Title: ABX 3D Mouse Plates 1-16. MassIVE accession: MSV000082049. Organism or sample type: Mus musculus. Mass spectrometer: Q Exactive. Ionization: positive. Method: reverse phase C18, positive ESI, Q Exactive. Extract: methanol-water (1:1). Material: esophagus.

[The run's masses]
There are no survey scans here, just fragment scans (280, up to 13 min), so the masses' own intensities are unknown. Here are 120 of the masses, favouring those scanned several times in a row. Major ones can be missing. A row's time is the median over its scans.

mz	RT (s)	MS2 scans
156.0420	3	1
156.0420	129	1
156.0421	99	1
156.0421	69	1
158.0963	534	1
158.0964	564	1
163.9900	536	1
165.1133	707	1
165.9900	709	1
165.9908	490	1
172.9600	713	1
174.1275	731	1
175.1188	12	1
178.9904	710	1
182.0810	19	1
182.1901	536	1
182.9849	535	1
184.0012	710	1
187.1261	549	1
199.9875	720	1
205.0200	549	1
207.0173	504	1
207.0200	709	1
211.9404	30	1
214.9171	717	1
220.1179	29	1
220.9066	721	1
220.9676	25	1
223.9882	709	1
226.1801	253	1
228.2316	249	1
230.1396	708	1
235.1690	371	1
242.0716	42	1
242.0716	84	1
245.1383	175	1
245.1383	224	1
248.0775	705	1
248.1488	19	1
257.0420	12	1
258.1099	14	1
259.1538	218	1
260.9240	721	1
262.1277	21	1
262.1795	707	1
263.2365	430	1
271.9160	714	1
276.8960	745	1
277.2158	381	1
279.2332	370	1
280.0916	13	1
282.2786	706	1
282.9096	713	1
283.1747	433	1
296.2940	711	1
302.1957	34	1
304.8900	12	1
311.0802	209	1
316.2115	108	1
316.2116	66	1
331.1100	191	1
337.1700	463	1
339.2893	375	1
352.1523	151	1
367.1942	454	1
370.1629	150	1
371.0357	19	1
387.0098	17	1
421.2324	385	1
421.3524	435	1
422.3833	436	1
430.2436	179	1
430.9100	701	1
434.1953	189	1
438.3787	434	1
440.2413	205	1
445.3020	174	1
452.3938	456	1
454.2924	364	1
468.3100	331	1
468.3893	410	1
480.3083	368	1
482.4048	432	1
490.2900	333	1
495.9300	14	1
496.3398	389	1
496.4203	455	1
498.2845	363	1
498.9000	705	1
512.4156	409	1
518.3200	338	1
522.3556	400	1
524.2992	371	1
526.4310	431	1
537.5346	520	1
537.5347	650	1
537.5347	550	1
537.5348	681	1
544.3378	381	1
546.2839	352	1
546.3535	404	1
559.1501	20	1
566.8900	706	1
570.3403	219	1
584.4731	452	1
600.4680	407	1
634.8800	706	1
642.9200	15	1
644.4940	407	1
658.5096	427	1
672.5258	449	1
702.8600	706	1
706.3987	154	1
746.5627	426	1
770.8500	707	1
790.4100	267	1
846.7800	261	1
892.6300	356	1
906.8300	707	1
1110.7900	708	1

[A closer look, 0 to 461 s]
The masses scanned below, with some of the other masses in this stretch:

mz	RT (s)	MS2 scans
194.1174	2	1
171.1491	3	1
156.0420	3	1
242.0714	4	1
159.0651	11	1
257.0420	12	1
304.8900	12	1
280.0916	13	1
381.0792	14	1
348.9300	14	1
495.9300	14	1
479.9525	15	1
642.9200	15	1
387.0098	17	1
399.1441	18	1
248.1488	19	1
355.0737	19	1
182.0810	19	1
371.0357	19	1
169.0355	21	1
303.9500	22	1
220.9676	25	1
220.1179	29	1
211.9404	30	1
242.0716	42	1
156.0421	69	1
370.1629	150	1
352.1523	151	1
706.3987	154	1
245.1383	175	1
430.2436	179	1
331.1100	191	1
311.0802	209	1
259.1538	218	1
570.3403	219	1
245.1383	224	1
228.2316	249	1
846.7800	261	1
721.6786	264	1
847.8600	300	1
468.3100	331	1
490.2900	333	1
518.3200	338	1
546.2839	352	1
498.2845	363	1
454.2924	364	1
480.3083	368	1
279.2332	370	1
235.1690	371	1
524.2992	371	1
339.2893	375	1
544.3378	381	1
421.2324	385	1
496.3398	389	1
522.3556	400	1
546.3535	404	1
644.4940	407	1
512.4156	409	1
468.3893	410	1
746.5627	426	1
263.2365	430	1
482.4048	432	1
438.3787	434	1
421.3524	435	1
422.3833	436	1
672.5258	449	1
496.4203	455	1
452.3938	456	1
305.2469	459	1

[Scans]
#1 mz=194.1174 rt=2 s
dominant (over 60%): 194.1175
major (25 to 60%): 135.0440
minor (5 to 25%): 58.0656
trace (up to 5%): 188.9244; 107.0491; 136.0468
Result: Tentatively (4-carboxyphenyl)methyl-trimethylazanium, C[N+](C)(C)Cc1ccc(C(=O)O)cc1 (C11H16NO2, [M]+).
Possible structures for C11H16NO2 [M]+ (probability): (4-carboxyphenyl)methyl-trimethylazanium, C[N+](C)(C)Cc1ccc(C(=O)O)cc1: 58%; (3-carboxyphenyl)methyl-trimethylazanium, C[N+](C)(C)Cc1cccc(C(=O)O)c1: 6%; other: 36%
Peak formulas, by exact mass: 194.1175 = C11H16NO2+ precursor; 135.0440 = C8H7O2+; 107.0491 = C7H7O+; 58.0656 = C3H8N+

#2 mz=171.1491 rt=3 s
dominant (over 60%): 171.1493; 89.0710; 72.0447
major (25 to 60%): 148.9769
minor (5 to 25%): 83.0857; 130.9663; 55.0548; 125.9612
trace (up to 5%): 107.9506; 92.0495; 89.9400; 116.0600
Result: Likely formula C9H18N2O ([M+H]+, ion C9H19N2O+).
Possible structures for C9H18N2O [M+H]+ (probability): 3-Cyclohexyl-1,1-dimethylurea, CN(C)C(=O)NC1CCCCC1: 28%; other: 72%
Peak formulas, by exact mass: 171.1493 = C9H19N2O+ precursor; 89.0710 = C3H9N2O+; 83.0857 = C6H11+; 72.0447 = C3H6NO+; 55.0548 = C4H7+

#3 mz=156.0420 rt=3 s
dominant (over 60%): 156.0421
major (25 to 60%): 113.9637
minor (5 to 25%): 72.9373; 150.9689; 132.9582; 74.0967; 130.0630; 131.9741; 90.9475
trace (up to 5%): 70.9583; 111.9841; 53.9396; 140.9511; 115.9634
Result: Reads as inorganic or metal-containing ion. A better scan would help confirm this.

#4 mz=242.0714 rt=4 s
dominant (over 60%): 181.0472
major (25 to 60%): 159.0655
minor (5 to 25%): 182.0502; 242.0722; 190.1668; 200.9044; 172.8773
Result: [M+Na]+ of C9H14O6, probably triacetin, CC(=O)OCC(COC(C)=O)OC(C)=O. Class: Glycerolipids. What was isolated is the M+1 isotope of that ion.

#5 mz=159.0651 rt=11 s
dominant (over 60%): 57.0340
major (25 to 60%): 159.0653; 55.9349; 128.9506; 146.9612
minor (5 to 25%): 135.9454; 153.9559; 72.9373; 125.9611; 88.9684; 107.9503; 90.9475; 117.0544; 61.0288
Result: Tentative composition C7H11O4+.

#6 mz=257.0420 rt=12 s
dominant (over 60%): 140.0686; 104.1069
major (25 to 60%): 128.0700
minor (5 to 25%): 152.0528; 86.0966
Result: Tentative composition C7H14O8P+. Another ion of the same compound would help confirm this. Some main peaks are unassigned, so the spectrum may be mixed.

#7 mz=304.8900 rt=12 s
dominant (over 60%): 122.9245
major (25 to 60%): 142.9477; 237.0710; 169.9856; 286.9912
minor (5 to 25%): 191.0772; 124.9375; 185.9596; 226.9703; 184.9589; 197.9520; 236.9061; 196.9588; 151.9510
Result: Reads as inorganic or metal-containing ion.

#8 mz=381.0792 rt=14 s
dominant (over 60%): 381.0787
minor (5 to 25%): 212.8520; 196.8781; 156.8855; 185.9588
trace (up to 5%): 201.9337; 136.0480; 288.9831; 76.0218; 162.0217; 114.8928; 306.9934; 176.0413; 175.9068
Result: Reads as inorganic or metal-containing ion.

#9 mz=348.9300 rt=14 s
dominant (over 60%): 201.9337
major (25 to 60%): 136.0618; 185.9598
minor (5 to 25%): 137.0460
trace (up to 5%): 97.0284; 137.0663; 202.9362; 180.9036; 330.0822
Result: Reads as inorganic or metal-containing ion.

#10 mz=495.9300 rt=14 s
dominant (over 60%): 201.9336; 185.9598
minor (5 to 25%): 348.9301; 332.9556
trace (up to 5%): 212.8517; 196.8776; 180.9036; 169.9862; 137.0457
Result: Reads as inorganic or metal-containing ion.

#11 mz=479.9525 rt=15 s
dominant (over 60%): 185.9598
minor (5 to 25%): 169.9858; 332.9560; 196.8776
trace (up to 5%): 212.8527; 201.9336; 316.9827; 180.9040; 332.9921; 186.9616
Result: Reads as inorganic or metal-containing ion.

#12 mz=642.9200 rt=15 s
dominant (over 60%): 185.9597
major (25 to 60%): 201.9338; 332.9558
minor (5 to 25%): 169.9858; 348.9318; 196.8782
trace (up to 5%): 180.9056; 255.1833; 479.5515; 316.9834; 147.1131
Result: Reads as inorganic or metal-containing ion.

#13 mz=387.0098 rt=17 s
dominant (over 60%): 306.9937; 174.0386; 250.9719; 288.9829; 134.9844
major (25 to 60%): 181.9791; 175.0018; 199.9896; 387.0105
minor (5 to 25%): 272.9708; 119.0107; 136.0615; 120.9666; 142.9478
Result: Tentative composition C10H13KN4O8P+. Class: Purine nucleotides.
Peak formulas, by exact mass: 387.0105 = C10H13KN4O8P+ precursor; 272.9708 = C9H5KN3O3P+•; 250.9719 = C5H9KO7P+; 174.0386 = C4H6N4O4+•

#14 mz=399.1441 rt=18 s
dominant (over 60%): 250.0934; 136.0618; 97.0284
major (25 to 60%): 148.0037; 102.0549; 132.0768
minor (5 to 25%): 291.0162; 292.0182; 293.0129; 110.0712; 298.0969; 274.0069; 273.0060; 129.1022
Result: [M]+ of C15H23N6O5S, probably S-adenosyl-L-methionine, C[S+](CCC(N)C(=O)O)CC1OC(n2cnc3c(N)ncnc32)C(O)C1O. Class: 5'-deoxyribonucleosides.
Possible structures for C15H23N6O5S [M]+ (probability): S-adenosyl-L-methionine, C[S+](CCC(N)C(=O)O)CC1OC(n2cnc3c(N)ncnc32)C(O)C1O: 80%; other: 20%
Peak formulas, by exact mass: 298.0969 = C11H16N5O3S+; 250.0934 = C10H12N5O3+ (piece *CC1OC(n2cnc3c(N)ncnc32)C(O)C1O); 136.0618 = C5H6N5+ protonated adenine; 132.0768 = C4H10N3O2+; 129.1022 = C6H13N2O+; 110.0712 = C5H8N3+; 102.0549 = C4H8NO2+ (piece *CCC(N)C(=O)O); 97.0284 = C5H5O2+

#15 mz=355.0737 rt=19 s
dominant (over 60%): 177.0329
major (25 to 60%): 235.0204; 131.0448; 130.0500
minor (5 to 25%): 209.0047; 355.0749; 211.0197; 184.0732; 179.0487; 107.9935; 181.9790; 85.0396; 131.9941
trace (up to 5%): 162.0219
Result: [M+H]+ of C10H18N4O6S2; probably Cys-Gly disulfide, NC(CSSCC(N)C(=O)NCC(=O)O)C(=O)NCC(=O)O or a near isomer. Class: Carboxylic acids and derivatives.
Peak formulas, by exact mass: 355.0749 = C10H19N4O6S2+ precursor; 235.0204 = C7H11N2O3S2+; 211.0197 = C5H11N2O3S2+; 209.0047 = C5H9N2O3S2+; 179.0487 = C5H11N2O3S+; 177.0329 = C5H9N2O3S+; 162.0219 = C5H8NO3S+; 131.9941 = C4H6NS2+; 131.0448 = C4H7N2O3+; 130.0500 = C5H8NO3+; 85.0396 = C3H5N2O+

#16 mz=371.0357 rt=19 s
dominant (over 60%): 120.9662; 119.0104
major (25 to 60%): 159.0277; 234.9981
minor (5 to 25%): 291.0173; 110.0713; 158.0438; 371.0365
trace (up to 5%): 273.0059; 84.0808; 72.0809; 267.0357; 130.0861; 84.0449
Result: [M+Na]+ of C10H13N4O8P, probably Inosine-5'-monophosphate, O=c1nc[nH]c2c1ncn2C1OC(COP(=O)(O)O)C(O)C1O. Class: Purine nucleotides.
Possible structures for C10H13N4O8P [M+Na]+ (probability): Inosine-5'-monophosphate, O=c1nc[nH]c2c1ncn2C1OC(COP(=O)(O)O)C(O)C1O: 72%; other: 28%
Peak formulas, by exact mass: 371.0365 = C10H13N4NaO8P+ precursor; 159.0277 = C5H4N4NaO+; 119.0104 = C5H4NaO2+; 110.0713 = C5H8N3+

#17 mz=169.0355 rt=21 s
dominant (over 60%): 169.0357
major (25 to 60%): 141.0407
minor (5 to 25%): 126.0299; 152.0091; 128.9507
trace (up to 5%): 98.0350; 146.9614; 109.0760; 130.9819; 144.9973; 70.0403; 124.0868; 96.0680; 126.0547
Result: [M+H]+ of C5H4N4O3, probably Uric acid, O=c1[nH]c(=O)c2[nH]c(O)nc2[nH]1.
Possible structures for C5H4N4O3 [M+H]+ (probability): Uric acid, O=c1[nH]c(=O)c2[nH]c(O)nc2[nH]1: 86%; 2,4-dihydro-1H-pyrazolo[4,3-d]pyrimidine-3,5,7-trione, O=c1[nH]c(=O)c2[nH][nH]c(=O)c2[nH]1: 3%; other: 11%
Peak formulas, by exact mass: 169.0357 = C5H5N4O3+ precursor; 141.0407 = C4H5N4O2+; 126.0299 = C4H4N3O2+; 98.0350 = C3H4N3O+

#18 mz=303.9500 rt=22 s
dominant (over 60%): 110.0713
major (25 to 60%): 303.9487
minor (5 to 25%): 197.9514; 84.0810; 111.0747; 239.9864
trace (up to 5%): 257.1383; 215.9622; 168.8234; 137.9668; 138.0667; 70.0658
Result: Reads as inorganic or metal-containing ion. A better scan would help confirm this.

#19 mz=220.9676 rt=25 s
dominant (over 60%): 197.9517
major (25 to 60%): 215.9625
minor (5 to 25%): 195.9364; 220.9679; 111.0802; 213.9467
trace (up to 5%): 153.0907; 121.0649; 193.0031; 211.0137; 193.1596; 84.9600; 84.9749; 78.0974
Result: Reads as inorganic or metal-containing ion.

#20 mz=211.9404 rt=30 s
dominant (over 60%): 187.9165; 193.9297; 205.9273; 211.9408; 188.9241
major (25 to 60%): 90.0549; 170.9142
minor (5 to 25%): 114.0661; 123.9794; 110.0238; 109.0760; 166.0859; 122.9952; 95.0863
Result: Reads as inorganic or metal-containing ion.

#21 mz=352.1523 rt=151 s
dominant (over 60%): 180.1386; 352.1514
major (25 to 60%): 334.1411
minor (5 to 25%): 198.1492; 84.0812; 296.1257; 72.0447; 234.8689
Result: Tentative composition C14H27NO7P+. Another ion of the same compound would help confirm this.
Peak formulas, by exact mass: 352.1514 = C14H27NO7P+ precursor; 334.1411 = C14H25NO6P+; 296.1257 = C11H23NO6P+; 198.1492 = C11H20NO2+; 180.1386 = C11H18NO+; 84.0812 = C5H10N+; 72.0447 = C3H6NO+

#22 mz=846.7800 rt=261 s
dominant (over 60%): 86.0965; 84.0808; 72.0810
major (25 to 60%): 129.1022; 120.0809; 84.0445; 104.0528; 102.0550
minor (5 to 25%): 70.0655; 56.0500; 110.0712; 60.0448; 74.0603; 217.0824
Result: Small ions: 129.1022 C6H13N2O+, 120.0809 C8H10N+, 110.0712 C5H8N3+, 102.0550 C4H8NO2+, 86.0965 C5H12N+, 84.0808 C5H10N+, 84.0445 C4H6NO+, 74.0603 C3H8NO+, 72.0810 C4H10N+, 70.0655 C4H8N+, 60.0448 C2H6NO+, 56.0500 C3H6N+. Often a marker: 120.0809 (phenylalanine immonium), 110.0712 (histidine immonium), 86.0965 (leucine or isoleucine immonium); isomers are possible. No formula scored well. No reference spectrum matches.

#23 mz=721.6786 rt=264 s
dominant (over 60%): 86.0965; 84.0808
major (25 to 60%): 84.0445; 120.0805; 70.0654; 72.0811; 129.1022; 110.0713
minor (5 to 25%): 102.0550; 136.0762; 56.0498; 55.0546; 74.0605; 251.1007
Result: Small ions: 136.0762 C8H10NO+, 129.1022 C6H13N2O+, 120.0805 C8H10N+, 110.0713 C5H8N3+, 102.0550 C4H8NO2+, 86.0965 C5H12N+, 84.0808 C5H10N+, 84.0445 C4H6NO+, 74.0605 C3H8NO+, 72.0811 C4H10N+, 70.0654 C4H8N+, 56.0498 C3H6N+, 55.0546 C4H7+. Often a marker: 120.0805 (phenylalanine immonium), 110.0713 (histidine immonium), 86.0965 (leucine or isoleucine immonium); isomers are possible. No formula scored well. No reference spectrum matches.

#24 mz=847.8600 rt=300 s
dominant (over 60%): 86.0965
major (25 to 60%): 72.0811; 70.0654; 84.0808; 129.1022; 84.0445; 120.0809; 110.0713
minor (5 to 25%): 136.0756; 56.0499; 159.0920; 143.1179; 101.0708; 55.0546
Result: Small ions: 159.0920 C10H11N2+, 143.1179 C7H15N2O+, 136.0756 C8H10NO+, 129.1022 C6H13N2O+, 120.0809 C8H10N+, 110.0713 C5H8N3+, 101.0708 C4H9N2O+, 86.0965 C5H12N+, 84.0808 C5H10N+, 84.0445 C4H6NO+, 72.0811 C4H10N+, 70.0654 C4H8N+, 56.0499 C3H6N+, 55.0546 C4H7+. Often a marker: 120.0809 (phenylalanine immonium), 110.0713 (histidine immonium), 86.0965 (leucine or isoleucine immonium); isomers are possible. No formula scored well. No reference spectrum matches.

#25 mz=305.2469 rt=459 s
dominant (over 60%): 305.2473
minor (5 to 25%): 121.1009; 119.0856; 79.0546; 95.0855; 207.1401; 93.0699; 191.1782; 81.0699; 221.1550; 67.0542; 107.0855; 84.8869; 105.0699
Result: Tentatively the lipid FA 20:4 (C20H32O2, [M+H]+).
Peak formulas, by exact mass: 305.2473 = C20H33O2+ precursor; 121.1009 = C9H13+; 119.0856 = C9H11+; 107.0855 = C8H11+; 105.0699 = C8H9+; 95.0855 = C7H11+; 93.0699 = C7H9+; 81.0699 = C6H9+; 79.0546 = C6H7+; 67.0542 = C5H7+

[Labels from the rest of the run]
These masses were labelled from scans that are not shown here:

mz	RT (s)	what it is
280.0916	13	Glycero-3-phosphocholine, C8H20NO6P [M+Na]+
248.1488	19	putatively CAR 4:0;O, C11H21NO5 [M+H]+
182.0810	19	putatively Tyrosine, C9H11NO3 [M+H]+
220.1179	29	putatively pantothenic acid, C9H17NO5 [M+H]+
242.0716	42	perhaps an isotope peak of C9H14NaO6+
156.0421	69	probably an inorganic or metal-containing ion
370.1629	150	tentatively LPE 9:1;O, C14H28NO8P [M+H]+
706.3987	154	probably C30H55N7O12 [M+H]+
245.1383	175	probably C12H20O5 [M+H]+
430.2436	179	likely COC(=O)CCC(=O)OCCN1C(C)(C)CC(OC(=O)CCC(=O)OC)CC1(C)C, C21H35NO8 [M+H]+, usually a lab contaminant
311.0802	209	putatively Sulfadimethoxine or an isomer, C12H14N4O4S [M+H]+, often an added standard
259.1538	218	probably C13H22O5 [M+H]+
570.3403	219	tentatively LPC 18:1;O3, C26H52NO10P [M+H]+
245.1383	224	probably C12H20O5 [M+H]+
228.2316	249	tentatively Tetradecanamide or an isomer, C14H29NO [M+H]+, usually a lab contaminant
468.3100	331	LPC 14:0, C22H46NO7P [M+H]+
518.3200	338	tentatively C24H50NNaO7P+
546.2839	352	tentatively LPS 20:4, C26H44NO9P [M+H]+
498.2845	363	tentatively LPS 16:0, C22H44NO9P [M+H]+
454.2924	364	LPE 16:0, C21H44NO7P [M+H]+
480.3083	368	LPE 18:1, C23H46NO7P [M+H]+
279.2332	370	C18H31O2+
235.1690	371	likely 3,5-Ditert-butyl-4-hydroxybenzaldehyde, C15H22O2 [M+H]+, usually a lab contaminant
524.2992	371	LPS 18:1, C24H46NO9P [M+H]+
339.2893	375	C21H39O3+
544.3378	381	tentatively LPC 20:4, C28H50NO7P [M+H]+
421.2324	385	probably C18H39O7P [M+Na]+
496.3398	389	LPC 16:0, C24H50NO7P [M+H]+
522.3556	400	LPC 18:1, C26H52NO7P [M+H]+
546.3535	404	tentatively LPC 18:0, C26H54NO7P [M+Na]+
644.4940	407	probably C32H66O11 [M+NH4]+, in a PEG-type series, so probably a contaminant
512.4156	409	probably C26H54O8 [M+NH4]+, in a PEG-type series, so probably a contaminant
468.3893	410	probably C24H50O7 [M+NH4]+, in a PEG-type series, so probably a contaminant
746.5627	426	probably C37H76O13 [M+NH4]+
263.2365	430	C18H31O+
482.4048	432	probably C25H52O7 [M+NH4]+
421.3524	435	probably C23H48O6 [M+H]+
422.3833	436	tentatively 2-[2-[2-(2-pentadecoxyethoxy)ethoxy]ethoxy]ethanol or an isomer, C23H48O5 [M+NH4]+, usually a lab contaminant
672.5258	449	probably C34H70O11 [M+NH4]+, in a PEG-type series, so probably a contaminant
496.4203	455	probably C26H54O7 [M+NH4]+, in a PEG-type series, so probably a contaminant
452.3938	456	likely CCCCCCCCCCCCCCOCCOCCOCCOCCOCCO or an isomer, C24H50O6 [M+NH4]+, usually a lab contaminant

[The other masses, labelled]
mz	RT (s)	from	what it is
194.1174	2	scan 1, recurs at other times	tentatively (4-carboxyphenyl)methyl-trimethylazanium, C11H16NO2 [M]+, usually a lab contaminant (perhaps background, or a peak's tail)
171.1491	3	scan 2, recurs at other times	probably C9H18N2O [M+H]+ (perhaps background, or a peak's tail)
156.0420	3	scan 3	probably an inorganic or metal-containing ion
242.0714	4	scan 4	perhaps an isotope peak of C9H14NaO6+
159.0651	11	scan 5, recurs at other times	tentatively C7H11O4+ (perhaps background, or a peak's tail)
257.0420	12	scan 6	tentatively C7H14O8P+ (the spectrum may be mixed)
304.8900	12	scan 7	probably an inorganic or metal-containing ion
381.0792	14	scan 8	probably an inorganic or metal-containing ion
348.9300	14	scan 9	probably an inorganic or metal-containing ion
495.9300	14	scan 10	probably an inorganic or metal-containing ion
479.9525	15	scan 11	probably an inorganic or metal-containing ion
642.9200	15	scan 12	probably an inorganic or metal-containing ion
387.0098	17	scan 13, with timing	probably [M+K]+ of the molecule that gives 371.0357 (likely Inosine-5'-monophosphate)
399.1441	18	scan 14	likely S-adenosyl-L-methionine, C15H23N6O5S [M]+
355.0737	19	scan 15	likely Cys-Gly disulfide or an isomer, C10H18N4O6S2 [M+H]+
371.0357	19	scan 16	likely Inosine-5'-monophosphate, C10H13N4O8P [M+Na]+
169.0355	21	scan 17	likely Uric acid, C5H4N4O3 [M+H]+
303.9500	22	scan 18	probably an inorganic or metal-containing ion
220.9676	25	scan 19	probably an inorganic or metal-containing ion
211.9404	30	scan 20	probably an inorganic or metal-containing ion
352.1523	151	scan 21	tentatively C14H27NO7P+
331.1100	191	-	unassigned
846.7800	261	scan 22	unassigned
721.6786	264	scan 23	unassigned
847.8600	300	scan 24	unassigned
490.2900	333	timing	probably [M+Na]+ of the molecule that gives 468.3100 (LPC 14:0)
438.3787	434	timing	probably [M+NH4]+ of the molecule that gives 421.3524 (C23H48O6)
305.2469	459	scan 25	tentatively FA 20:4, C20H32O2 [M+H]+

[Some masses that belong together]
- At 19 s, 2 masses probably come from one molecule, likely Inosine-5'-monophosphate (C10H13N4O8P): 371.0357 [M+Na]+ and 387.0098 [M+K]+.
- At 331 s, 2 masses probably come from one molecule, LPC 14:0 (C22H46NO7P): 468.3100 [M+H]+ and 490.2900 [M+Na]+.
- At 435 s, 2 masses probably come from one molecule, C23H48O6: 421.3524 [M+H]+ and 438.3787 [M+NH4]+.